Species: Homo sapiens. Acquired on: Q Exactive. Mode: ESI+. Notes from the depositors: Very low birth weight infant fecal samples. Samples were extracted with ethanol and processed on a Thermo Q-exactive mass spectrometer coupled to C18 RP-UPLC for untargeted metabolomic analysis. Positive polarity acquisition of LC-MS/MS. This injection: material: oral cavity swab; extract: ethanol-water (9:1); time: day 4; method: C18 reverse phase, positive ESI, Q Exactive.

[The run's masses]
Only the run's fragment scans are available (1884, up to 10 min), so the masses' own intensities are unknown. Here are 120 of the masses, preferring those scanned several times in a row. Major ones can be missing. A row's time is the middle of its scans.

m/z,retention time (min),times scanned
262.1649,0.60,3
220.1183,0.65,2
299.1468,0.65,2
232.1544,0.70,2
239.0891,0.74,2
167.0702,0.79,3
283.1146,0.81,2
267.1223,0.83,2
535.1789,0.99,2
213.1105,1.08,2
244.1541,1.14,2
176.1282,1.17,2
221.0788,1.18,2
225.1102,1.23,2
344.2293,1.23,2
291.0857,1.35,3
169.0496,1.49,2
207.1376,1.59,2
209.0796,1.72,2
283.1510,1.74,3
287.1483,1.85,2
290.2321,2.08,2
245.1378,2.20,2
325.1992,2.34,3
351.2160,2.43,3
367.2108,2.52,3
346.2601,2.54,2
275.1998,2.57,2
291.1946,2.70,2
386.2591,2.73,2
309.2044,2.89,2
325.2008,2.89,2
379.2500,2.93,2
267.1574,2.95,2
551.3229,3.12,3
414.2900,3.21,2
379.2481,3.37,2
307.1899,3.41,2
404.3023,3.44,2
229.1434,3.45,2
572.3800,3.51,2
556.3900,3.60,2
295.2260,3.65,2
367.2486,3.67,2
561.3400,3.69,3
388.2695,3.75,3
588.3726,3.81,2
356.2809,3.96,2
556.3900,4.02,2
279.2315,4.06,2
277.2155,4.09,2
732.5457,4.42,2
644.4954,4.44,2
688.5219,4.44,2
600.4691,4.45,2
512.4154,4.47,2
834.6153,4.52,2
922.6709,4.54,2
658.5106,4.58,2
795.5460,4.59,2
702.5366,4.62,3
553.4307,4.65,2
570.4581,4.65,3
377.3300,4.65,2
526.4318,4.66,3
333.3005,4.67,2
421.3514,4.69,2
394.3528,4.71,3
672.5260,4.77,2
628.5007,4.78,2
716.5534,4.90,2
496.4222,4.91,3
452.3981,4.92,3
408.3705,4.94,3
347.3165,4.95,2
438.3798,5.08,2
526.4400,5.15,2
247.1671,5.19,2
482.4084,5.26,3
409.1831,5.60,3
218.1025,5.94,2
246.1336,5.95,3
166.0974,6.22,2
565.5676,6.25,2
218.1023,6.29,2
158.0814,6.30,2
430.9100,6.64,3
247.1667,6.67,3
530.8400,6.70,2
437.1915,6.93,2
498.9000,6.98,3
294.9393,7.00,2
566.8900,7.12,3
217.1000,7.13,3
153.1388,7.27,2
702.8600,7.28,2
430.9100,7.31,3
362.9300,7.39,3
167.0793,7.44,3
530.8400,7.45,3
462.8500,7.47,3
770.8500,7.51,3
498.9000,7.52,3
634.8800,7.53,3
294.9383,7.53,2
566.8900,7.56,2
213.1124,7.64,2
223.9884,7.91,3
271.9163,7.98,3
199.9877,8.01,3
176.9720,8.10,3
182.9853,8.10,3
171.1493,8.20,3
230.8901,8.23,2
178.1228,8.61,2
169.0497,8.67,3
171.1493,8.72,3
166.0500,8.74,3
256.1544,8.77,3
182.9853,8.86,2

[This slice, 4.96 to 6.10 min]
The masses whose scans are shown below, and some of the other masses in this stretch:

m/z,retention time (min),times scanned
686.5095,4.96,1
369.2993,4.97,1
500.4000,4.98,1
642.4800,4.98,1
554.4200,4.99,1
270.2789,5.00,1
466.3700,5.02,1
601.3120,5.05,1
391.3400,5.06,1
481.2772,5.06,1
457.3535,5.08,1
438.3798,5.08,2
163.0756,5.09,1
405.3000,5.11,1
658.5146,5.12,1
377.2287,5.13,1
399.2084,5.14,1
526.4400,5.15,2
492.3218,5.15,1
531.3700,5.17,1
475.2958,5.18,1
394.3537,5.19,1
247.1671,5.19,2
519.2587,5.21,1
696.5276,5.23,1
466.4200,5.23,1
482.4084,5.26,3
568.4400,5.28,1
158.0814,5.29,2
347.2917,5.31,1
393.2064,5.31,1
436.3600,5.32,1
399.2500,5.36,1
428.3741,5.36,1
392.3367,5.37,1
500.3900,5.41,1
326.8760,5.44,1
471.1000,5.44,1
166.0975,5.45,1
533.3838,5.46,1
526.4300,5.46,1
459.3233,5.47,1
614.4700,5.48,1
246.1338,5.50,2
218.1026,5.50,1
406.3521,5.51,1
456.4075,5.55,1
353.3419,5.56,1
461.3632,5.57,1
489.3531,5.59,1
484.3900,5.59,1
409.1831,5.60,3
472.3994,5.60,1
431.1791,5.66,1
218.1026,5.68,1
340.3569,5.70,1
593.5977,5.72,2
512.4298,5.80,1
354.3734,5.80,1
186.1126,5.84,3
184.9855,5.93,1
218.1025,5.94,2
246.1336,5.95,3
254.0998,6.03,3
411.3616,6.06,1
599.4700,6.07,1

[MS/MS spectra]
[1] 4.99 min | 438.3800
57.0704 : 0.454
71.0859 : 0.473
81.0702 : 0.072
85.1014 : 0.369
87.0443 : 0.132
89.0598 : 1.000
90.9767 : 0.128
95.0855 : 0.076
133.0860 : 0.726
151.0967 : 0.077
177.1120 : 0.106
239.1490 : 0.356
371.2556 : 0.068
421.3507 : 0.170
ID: Likely formula C23H48O6 ([M+NH4]+, ion C23H52NO6+). Class: Organooxygen compounds.
Peaks: 421.3507 = C23H49O6+ (loss of NH3) | 239.1490 = C10H23O6+ (loss of C13H29N) | 151.0967 = C6H15O4+ | 95.0855 = C7H11+ | 87.0443 = C4H7O2+ | 85.1014 = C6H13+ | 81.0702 = C6H9+ | 71.0859 = C5H11+ | 57.0704 = C4H9+

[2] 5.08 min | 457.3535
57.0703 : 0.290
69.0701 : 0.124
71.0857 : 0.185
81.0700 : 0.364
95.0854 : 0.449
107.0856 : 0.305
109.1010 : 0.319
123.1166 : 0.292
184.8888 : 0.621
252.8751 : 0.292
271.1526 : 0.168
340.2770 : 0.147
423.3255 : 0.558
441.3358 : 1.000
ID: Fragments with one fitting formula: 123.1166 C9H15+, 109.1010 C8H13+, 107.0856 C8H11+, 95.0854 C7H11+, 81.0700 C6H9+, 71.0857 C5H11+, 69.0701 C5H9+, 57.0703 C4H9+.

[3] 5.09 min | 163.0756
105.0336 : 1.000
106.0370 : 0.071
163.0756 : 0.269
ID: The ion is C10H11O2+.
Chance of each structure for C10H10O2 [M+H]+: Benzoylacetone, CC(=O)CC(=O)c1ccccc1 (0.48) | Allyl benzoate, C=CCOC(=O)c1ccccc1 (0.10) | not listed (0.42)
Peaks: 163.0756 = C10H11O2+ (precursor) | 105.0336 = C7H5O+ (loss of C3H6O)

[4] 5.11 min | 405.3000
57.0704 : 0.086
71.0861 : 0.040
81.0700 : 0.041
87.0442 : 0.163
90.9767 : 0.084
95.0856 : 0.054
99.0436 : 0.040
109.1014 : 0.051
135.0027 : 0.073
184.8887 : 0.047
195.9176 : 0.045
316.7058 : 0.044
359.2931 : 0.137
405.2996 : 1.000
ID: The ion is C25H41O4+.
Chance of each structure for C25H40O4 [M+H]+: CC(=O)OC1CCC2C3CCC4CC(C5(C)OCCO5)CCC4(C)C3CCC12C (0.14) | CC1(C2CCC3C4CCC5CC(CC(=O)O)CCC5(C)C4CCC32C)OCCO1 (0.06) | (2-octanoyloxyphenyl) 2-methyldecanoate, CCCCCCCCC(C)C(=O)Oc1ccccc1OC(=O)CCCCCCC (0.04) | not listed (0.76)
Peaks: 405.2996 = C25H41O4+ (precursor) | 359.2931 = C24H39O2+ (loss of CH2O2) | 109.1014 = C8H13+ | 99.0436 = C5H7O2+ | 95.0856 = C7H11+ | 87.0442 = C4H7O2+ | 81.0700 = C6H9+ | 71.0861 = C5H11+ | 57.0704 = C4H9+

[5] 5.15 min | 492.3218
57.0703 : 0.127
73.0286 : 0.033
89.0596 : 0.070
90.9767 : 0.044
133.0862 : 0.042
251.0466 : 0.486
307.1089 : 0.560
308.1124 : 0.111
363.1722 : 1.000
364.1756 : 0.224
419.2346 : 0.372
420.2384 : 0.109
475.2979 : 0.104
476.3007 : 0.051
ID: Tentatively bis(2,4-ditert-butylphenyl) hydrogen phosphate, CC(C)(C)c1ccc(OP(=O)(O)Oc2ccc(C(C)(C)C)cc2C(C)(C)C)c(C(C)(C)C)c1 (C28H43O4P, [M+NH4]+). Class: Organic phosphoric acids and derivatives.
Chance of each structure for C28H43O4P [M+NH4]+: bis(2,4-ditert-butylphenyl) hydrogen phosphate, CC(C)(C)c1ccc(OP(=O)(O)Oc2ccc(C(C)(C)C)cc2C(C)(C)C)c(C(C)(C)C)c1 (0.64) | bis(2,6-ditert-butylphenyl) hydrogen phosphate, CC(C)(C)c1cccc(C(C)(C)C)c1OP(=O)(O)Oc1c(C(C)(C)C)cccc1C(C)(C)C (0.04) | bis(3,5-ditert-butylphenyl) hydrogen phosphate, CC(C)(C)c1cc(OP(=O)(O)Oc2cc(C(C)(C)C)cc(C(C)(C)C)c2)cc(C(C)(C)C)c1 (0.03) | not listed (0.29)
Peaks: 475.2979 = C28H44O4P+ (loss of NH3) | 419.2346 = C24H36O4P+ (loss of C4H11N) | 363.1722 = C20H28O4P+ (loss of C8H19N) | 307.1089 = C16H20O4P+ (loss of C12H27N) | 251.0466 = C12H12O4P+ | 57.0703 = C4H9+

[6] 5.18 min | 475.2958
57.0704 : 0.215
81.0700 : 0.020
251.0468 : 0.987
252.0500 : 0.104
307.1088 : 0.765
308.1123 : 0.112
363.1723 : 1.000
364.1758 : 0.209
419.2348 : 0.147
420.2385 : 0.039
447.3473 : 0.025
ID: Comes out with scan 5, and the two masses fit one molecule, C28H43O4P, as [M+NH4]+ there and [M+H]+ here. So this ion is probably C28H44O4P+.
Peaks: 419.2348 = C24H36O4P+ (loss of C4H8) | 363.1723 = C20H28O4P+ (loss of C8H16) | 307.1088 = C16H20O4P+ (loss of C12H24) | 251.0468 = C12H12O4P+ | 57.0704 = C4H9+

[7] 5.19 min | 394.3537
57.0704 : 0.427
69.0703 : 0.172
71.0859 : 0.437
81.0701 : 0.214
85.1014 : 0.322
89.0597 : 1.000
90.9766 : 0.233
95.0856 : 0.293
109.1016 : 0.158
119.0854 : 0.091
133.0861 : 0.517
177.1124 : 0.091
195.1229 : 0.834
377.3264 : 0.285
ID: Likely formula C21H44O5 ([M+NH4]+, ion C21H48NO5+). Class: Organooxygen compounds.
Peaks: 377.3264 = C21H45O5+ (loss of NH3) | 195.1229 = C8H19O5+ (loss of C13H29N) | 119.0854 = C9H11+ | 109.1016 = C8H13+ | 95.0856 = C7H11+ | 85.1014 = C6H13+ | 81.0701 = C6H9+ | 71.0859 = C5H11+ | 69.0703 = C5H9+ | 57.0704 = C4H9+

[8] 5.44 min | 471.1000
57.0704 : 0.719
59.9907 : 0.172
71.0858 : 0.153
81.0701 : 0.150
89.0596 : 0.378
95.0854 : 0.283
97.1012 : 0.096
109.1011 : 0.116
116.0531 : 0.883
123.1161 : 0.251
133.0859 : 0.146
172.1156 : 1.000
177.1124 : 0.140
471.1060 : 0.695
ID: Fragments with one fitting formula: 123.1161 C9H15+, 109.1011 C8H13+, 97.1012 C7H13+, 95.0854 C7H11+, 89.0596 C4H9O2+, 81.0701 C6H9+, 71.0858 C5H11+, 57.0704 C4H9+.

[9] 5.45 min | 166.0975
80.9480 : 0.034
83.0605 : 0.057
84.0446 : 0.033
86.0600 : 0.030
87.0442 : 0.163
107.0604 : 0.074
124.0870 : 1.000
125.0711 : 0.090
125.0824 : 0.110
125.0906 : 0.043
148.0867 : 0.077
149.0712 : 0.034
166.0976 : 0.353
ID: Likely formula C8H11N3O ([M+H]+, ion C8H12N3O+).
Chance of each structure for C8H11N3O [M+H]+: N-(2,5-dimethylpyrimidin-4-yl)acetamide, CC(=O)Nc1nc(C)ncc1C (in silico) (0.09) | CC(=O)Nc1cnc(C)nc1C (in silico) (0.04) | CC(=O)Nc1nc(C)cnc1C (in silico) (0.04) | not listed (0.83)
Peaks: 166.0976 = C8H12N3O+ (precursor) | 148.0867 = C8H10N3+ (loss of H2O) | 125.0711 = C6H9N2O+ (loss of C2H3N) | 124.0870 = C6H10N3+ (loss of C2H2O) | 107.0604 = C6H7N2+ (loss of C2H5NO) | 83.0605 = C4H7N2+ (loss of C4H5NO)

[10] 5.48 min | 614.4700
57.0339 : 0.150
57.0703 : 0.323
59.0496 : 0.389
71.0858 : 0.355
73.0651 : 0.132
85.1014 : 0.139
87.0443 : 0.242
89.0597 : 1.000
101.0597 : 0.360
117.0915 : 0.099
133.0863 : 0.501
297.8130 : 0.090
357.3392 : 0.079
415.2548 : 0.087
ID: Fragments with one fitting formula: 133.0863 C6H13O3+, 117.0915 C6H13O2+, 89.0597 C4H9O2+, 87.0443 C4H7O2+, 85.1014 C6H13+, 73.0651 C4H9O+, 71.0858 C5H11+, 59.0496 C3H7O+, 57.0703 C4H9+, 57.0339 C3H5O+.

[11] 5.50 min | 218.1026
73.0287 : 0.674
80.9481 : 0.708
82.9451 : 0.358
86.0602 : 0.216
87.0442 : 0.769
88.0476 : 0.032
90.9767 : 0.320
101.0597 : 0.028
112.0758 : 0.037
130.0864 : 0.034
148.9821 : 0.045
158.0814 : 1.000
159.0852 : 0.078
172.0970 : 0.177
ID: Likely formula C9H15NO5 ([M+H]+, ion C9H16NO5+).
Chance of each structure for C9H15NO5 [M+H]+: 2-[2-acetyloxyethyl(formyl)amino]ethyl acetate, CC(=O)OCCN(C=O)CCOC(C)=O (0.11) | not listed (0.89)
Peaks: 172.0970 = C8H14NO3+ (loss of CH2O2) | 158.0814 = C7H12NO3+ (loss of C2H4O2) | 87.0442 = C4H7O2+ (loss of C5H9NO3) | 86.0602 = C4H8NO+ (loss of C5H8O4) | 73.0287 = C3H5O2+ (loss of C6H11NO3)

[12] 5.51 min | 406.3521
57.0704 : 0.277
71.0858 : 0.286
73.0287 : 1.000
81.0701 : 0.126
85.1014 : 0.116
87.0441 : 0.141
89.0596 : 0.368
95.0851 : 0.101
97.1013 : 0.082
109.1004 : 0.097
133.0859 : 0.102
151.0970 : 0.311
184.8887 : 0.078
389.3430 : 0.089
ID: Likely formula C22H44O5 ([M+NH4]+, ion C22H48NO5+). A better scan would help confirm this.
Chance of each structure for C22H44O5 [M+NH4]+: CCCCCCCCCCCCCCCOCCOCCOCCOC=O (in silico) (0.13) | not listed (0.87)
Peaks: 151.0970 = C6H15O4+ | 109.1004 = C8H13+ | 97.1013 = C7H13+ | 95.0851 = C7H11+ | 87.0441 = C4H7O2+ | 85.1014 = C6H13+ | 81.0701 = C6H9+ | 73.0287 = C3H5O2+ | 71.0858 = C5H11+ | 57.0704 = C4H9+

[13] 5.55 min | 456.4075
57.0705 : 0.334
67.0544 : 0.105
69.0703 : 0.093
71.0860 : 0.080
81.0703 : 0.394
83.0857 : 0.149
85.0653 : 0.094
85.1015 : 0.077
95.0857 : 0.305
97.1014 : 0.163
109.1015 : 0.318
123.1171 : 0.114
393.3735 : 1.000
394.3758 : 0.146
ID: Fragments with one fitting formula: 123.1171 C9H15+, 109.1015 C8H13+, 97.1014 C7H13+, 95.0857 C7H11+, 85.1015 C6H13+, 85.0653 C5H9O+, 83.0857 C6H11+, 81.0703 C6H9+, 71.0860 C5H11+, 69.0703 C5H9+, 67.0544 C5H7+, 57.0705 C4H9+.

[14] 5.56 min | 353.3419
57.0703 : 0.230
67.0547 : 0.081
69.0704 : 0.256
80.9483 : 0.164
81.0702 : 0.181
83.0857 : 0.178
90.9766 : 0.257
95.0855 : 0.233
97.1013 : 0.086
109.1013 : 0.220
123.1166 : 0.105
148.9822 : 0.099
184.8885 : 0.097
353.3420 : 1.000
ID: Ion formula probably C23H45O2+.
Peaks: 353.3420 = C23H45O2+ (precursor) | 123.1166 = C9H15+ | 109.1013 = C8H13+ | 97.1013 = C7H13+ | 95.0855 = C7H11+ | 83.0857 = C6H11+ | 81.0702 = C6H9+ | 69.0704 = C5H9+ | 67.0547 = C5H7+ | 57.0703 = C4H9+

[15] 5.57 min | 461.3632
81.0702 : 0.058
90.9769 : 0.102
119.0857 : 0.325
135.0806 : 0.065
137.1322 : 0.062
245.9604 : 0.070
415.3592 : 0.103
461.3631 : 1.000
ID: Ion formula probably C29H49O4+. A better scan would help confirm this.
Peaks: 461.3631 = C29H49O4+ (precursor) | 415.3592 = C28H47O2+ (loss of CH2O2) | 137.1322 = C10H17+ | 135.0806 = C9H11O+ | 119.0857 = C9H11+ | 81.0702 = C6H9+

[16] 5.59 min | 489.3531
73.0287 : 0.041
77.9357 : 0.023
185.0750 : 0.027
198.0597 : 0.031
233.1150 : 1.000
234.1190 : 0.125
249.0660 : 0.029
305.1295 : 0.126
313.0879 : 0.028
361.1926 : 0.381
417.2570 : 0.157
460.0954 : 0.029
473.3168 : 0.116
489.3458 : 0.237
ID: Likely formula C28H50O5 ([M+Na]+, ion C28H50NaO5+).
Peaks: 233.1150 = C12H18NaO3+ | 73.0287 = C3H5O2+

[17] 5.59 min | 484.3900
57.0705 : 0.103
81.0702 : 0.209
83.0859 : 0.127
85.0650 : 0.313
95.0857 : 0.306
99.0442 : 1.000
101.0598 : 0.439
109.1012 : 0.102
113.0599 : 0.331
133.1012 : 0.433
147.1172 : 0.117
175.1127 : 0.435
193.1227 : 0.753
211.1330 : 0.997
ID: Fragments with one fitting formula: 147.1172 C11H15+, 133.1012 C10H13+, 113.0599 C6H9O2+, 109.1012 C8H13+, 99.0442 C5H7O2+, 95.0857 C7H11+, 85.0650 C5H9O+, 83.0859 C6H11+, 81.0702 C6H9+, 57.0705 C4H9+.

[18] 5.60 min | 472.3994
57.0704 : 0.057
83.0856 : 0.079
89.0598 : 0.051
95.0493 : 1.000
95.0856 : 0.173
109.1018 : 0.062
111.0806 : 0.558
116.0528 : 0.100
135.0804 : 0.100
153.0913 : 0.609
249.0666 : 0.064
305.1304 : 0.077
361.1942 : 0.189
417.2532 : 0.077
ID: Likely formula C27H50O5 ([M+NH4]+, ion C27H54NO5+). A better scan would help confirm this.
Peaks: 153.0913 = C9H13O2+ | 135.0804 = C9H11O+ | 111.0806 = C7H11O+ | 109.1018 = C8H13+ | 95.0856 = C7H11+ | 95.0493 = C6H7O+ | 83.0856 = C6H11+ | 57.0704 = C4H9+

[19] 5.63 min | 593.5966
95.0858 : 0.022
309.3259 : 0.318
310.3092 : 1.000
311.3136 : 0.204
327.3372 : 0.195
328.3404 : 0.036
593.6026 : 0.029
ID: Likely CCCCCCCCCCCCCCCCCC(=O)NCCNC(=O)CCCCCCCCCCCCCCCCC or a close isomer (C38H76N2O2, [M+H]+). Class: Fatty Acyls.
Peaks: 593.6026 = C38H77N2O2+ (precursor) | 327.3372 = C20H43N2O+ | 310.3092 = C20H40NO+ | 309.3259 = C20H41N2+

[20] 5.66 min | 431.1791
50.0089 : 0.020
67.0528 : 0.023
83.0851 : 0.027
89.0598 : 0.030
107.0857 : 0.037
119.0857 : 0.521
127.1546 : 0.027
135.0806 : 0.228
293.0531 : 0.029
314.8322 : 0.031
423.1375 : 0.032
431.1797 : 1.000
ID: Tentative formulas, best first: C26H27N2O2S+ 0.38. Fragments with one fitting formula: 135.0806 C9H11O+, 119.0857 C9H11+, 107.0857 C8H11+, 89.0598 C4H9O2+, 83.0851 C6H11+.

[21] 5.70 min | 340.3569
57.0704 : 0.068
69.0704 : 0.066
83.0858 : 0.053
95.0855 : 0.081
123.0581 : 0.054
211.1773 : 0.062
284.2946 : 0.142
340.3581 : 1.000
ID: The ion is C22H46NO+.
Chance of each structure for C22H45NO [M+H]+: Docosanamide, CCCCCCCCCCCCCCCCCCCCCC(N)=O (0.43) | 3,4,5,6-tetratert-butyl-1,5-oxazocane, CC(C)(C)C1COCCC(C(C)(C)C)N(C(C)(C)C)C1C(C)(C)C (0.04) | not listed (0.53)
Peaks: 340.3581 = C22H46NO+ (precursor) | 284.2946 = C18H38NO+ (loss of C4H8) | 95.0855 = C7H11+ | 83.0858 = C6H11+ | 69.0704 = C5H9+ | 57.0704 = C4H9+

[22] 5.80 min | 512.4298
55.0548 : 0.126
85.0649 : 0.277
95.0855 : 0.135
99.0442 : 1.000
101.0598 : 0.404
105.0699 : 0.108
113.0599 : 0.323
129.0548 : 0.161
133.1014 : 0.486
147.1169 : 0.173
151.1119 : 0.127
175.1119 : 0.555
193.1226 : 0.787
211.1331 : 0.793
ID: Likely formula C30H54O5 ([M+NH4]+, ion C30H58NO5+).
Peaks: 211.1331 = C12H19O3+ | 193.1226 = C12H17O2+ | 175.1119 = C12H15O+ | 151.1119 = C10H15O+ | 147.1169 = C11H15+ | 133.1014 = C10H13+ | 129.0548 = C6H9O3+ | 113.0599 = C6H9O2+ | 105.0699 = C8H9+ | 101.0598 = C5H9O2+ | 99.0442 = C5H7O2+ | 95.0855 = C7H11+ | 85.0649 = C5H9O+ | 55.0548 = C4H7+

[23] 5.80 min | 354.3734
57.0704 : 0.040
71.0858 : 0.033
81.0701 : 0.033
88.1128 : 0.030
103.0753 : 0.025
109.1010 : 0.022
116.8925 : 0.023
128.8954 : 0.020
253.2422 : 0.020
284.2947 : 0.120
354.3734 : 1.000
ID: The ion is C23H48NO+.
Chance of each structure for C23H47NO [M+H]+: N-(3-methylbutyl)octadecanamide, CCCCCCCCCCCCCCCCCC(=O)NCCC(C)C (0.20) | N-(3-methylbutan-2-yl)octadecanamide, CCCCCCCCCCCCCCCCCC(=O)NC(C)C(C)C (0.06) | N-pentan-3-yloctadecanamide, CCCCCCCCCCCCCCCCCC(=O)NC(CC)CC (0.05) | amylamine-C18:0, CCCCCCCCCCCCCCCCCC(=O)NCCCCC (0.04) | not listed (0.65)
Peaks: 354.3734 = C23H48NO+ (precursor) | 284.2947 = C18H38NO+ (loss of C5H10) | 109.1010 = C8H13+ | 88.1128 = C5H14N+ | 81.0701 = C6H9+ | 71.0858 = C5H11+ | 57.0704 = C4H9+

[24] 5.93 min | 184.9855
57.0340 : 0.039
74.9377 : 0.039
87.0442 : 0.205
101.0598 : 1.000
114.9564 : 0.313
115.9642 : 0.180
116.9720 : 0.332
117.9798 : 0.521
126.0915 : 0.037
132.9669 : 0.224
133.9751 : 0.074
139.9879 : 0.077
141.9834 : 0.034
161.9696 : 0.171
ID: Reads as inorganic or metal-containing ion.

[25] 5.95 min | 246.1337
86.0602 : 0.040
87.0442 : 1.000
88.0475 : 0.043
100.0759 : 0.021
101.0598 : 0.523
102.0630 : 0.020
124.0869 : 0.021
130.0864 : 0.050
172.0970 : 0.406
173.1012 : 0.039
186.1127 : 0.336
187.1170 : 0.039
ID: Likely formula C11H19NO5 ([M+H]+, ion C11H20NO5+). Class: Carboxylic acids and derivatives.
Chance of each structure for C11H19NO5 [M+H]+: CCC(=O)OCCN(CCOC(C)=O)C(C)=O (in silico) (0.14) | CCC(=O)N(CCOC(C)=O)CCOC(C)=O (in silico) (0.05) | not listed (0.81)
Peaks: 186.1127 = C9H16NO3+ (loss of C2H4O2) | 172.0970 = C8H14NO3+ (loss of C3H6O2) | 130.0864 = C6H12NO2+ (loss of C5H8O3) | 101.0598 = C5H9O2+ (loss of C6H11NO3) | 87.0442 = C4H7O2+ (loss of C7H13NO3)

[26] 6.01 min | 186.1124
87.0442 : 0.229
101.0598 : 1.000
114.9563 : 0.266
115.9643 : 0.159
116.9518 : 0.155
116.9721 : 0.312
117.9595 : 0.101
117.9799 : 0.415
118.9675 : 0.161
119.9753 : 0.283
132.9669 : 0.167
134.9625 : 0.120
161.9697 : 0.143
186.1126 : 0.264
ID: Ion formula probably C9H16NO3+. Some main peaks are unassigned, so the spectrum may be mixed.

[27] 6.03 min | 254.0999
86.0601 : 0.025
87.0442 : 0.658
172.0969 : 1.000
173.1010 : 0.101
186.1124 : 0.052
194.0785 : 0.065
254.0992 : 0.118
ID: Tentatively 2-[acetyl(2-acetyloxyethyl)amino]ethyl acetate, CC(=O)OCCN(CCOC(C)=O)C(C)=O (C10H17NO5, [M+Na]+). Class: Carboxylic acids and derivatives.
Chance of each structure for C10H17NO5 [M+Na]+: 2-[acetyl(2-acetyloxyethyl)amino]ethyl acetate, CC(=O)OCCN(CCOC(C)=O)C(C)=O (0.65) | not listed (0.35)
Peaks: 254.0992 = C10H17NNaO5+ (precursor) | 194.0785 = C8H13NNaO3+ (loss of C2H4O2) | 186.1124 = C9H16NO3+ (loss of CHNaO2) | 172.0969 = C8H14NO3+ (loss of C2H3NaO2) | 87.0442 = C4H7O2+ (loss of C6H10NNaO3)

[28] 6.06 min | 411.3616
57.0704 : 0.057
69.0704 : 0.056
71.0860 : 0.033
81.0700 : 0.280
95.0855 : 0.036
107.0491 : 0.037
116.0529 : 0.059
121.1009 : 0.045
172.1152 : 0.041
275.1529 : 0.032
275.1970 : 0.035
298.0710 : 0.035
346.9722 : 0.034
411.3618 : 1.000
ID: Ion formula probably C29H47O+.
Chance of each structure for C29H46O [M+H]+: C=C1C(=C)C2(C)C(CCC3C4CCC(C(C)CCCC(C)C)C4(C)CCC32)CC1=O (0.05) | C=C1C(=O)CC2CCC3(C)C4CCC5(C)C(C(C)CCCC(C)C)CCC5C4CC123 (0.05) | not listed (0.90)
Peaks: 411.3618 = C29H47O+ (precursor) | 121.1009 = C9H13+ | 107.0491 = C7H7O+ | 95.0855 = C7H11+ | 81.0700 = C6H9+ | 71.0860 = C5H11+ | 69.0704 = C5H9+ | 57.0704 = C4H9+

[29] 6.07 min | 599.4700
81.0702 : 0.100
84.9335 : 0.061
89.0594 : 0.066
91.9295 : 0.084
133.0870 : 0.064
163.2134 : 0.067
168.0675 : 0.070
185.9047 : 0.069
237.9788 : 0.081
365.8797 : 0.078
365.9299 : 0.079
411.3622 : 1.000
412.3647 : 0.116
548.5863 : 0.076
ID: Ion formula probably C38H63O5+. A better scan would help confirm this.
Chance of each structure for C38H62O5 [M+H]+: CCC(CCC(C)C1CCC2C3C(=O)C=C4CC(OC(=O)CCCCCCCC(=O)O)CCC4(C)C3CCC12C)C(C)C (in silico) (0.08) | CCCCCCCCCCCCC=CC12C(=O)OC3(C)OC4(C)OC(=O)C(=CC1CCCCCCCCCCCC)C4C32 (0.04) | not listed (0.88)
Peaks: 411.3622 = C29H47O+ (loss of C9H16O4) | 81.0702 = C6H9+

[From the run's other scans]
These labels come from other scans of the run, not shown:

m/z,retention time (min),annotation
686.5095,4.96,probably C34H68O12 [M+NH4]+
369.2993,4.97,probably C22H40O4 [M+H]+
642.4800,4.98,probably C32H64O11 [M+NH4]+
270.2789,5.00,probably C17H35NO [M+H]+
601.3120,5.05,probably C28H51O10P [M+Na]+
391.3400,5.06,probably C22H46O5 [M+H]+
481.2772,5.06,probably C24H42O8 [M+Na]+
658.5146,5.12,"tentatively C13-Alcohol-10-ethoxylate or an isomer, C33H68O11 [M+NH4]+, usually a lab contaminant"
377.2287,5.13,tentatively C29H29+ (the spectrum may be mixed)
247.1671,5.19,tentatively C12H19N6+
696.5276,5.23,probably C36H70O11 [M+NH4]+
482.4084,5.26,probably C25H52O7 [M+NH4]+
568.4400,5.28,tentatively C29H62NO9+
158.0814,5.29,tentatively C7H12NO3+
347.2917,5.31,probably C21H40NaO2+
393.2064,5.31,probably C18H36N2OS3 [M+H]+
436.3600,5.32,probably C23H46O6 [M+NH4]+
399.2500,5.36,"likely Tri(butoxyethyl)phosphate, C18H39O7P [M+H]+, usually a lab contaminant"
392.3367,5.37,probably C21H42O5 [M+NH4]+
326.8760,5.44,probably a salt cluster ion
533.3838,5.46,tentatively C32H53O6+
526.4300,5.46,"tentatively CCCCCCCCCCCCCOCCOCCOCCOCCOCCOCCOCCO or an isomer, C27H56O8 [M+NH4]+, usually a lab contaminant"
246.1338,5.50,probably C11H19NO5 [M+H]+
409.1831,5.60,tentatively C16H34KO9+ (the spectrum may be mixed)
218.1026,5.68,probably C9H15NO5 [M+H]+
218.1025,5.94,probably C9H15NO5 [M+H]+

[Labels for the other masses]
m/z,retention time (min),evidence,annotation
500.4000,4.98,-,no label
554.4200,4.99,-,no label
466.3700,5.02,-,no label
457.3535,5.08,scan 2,no label
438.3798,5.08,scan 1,probably C23H48O6 [M+NH4]+
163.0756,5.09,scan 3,C10H11O2+
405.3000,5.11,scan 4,C25H41O4+
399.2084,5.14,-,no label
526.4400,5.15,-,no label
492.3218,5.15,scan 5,"tentatively bis(2,4-ditert-butylphenyl) hydrogen phosphate, C28H43O4P [M+NH4]+, usually a lab contaminant"
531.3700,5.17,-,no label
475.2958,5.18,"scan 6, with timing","probably [M+H]+ of the molecule that gives 492.3218 (C28H43O4P), usually a lab contaminant"
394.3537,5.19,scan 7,probably C21H44O5 [M+NH4]+
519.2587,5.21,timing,"probably [M+2Na-H]+ of the molecule that gives 492.3218 (C28H43O4P), usually a lab contaminant"
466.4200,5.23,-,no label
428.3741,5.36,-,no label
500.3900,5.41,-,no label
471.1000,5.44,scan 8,no label
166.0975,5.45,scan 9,probably C8H11N3O [M+H]+
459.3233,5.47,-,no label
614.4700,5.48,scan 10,no label
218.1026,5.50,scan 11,probably C9H15NO5 [M+H]+
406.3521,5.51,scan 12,probably C22H44O5 [M+NH4]+
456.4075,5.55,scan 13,no label
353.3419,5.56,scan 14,tentatively C23H45O2+
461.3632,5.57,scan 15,tentatively C29H49O4+
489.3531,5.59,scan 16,probably C28H50O5 [M+Na]+
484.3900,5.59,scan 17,no label
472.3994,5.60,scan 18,probably C27H50O5 [M+NH4]+
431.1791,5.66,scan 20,no label
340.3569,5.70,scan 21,C22H46NO+
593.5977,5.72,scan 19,"likely CCCCCCCCCCCCCCCCCC(=O)NCCNC(=O)CCCCCCCCCCCCCCCCC or an isomer, C38H76N2O2 [M+H]+, usually a lab contaminant"
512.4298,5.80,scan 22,probably C30H54O5 [M+NH4]+
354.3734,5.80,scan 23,C23H48NO+
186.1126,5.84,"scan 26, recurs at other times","tentatively C9H16NO3+ (the spectrum may be mixed) (perhaps background, or a peak's tail)"
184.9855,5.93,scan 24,probably an inorganic or metal-containing ion
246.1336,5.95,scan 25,probably C11H19NO5 [M+H]+
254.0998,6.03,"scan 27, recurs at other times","tentatively 2-[acetyl(2-acetyloxyethyl)amino]ethyl acetate, C10H17NO5 [M+Na]+, usually a lab contaminant (perhaps background, or a peak's tail)"
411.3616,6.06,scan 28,tentatively C29H47O+
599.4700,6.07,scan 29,tentatively C38H63O5+

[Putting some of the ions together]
- At 5.15 min, 3 masses probably come from one molecule, tentatively bis(2,4-ditert-butylphenyl) hydrogen phosphate (C28H43O4P), usually a lab contaminant: 492.3218 [M+NH4]+, 475.2958 [M+H]+ and 519.2587 [M+2Na-H]+.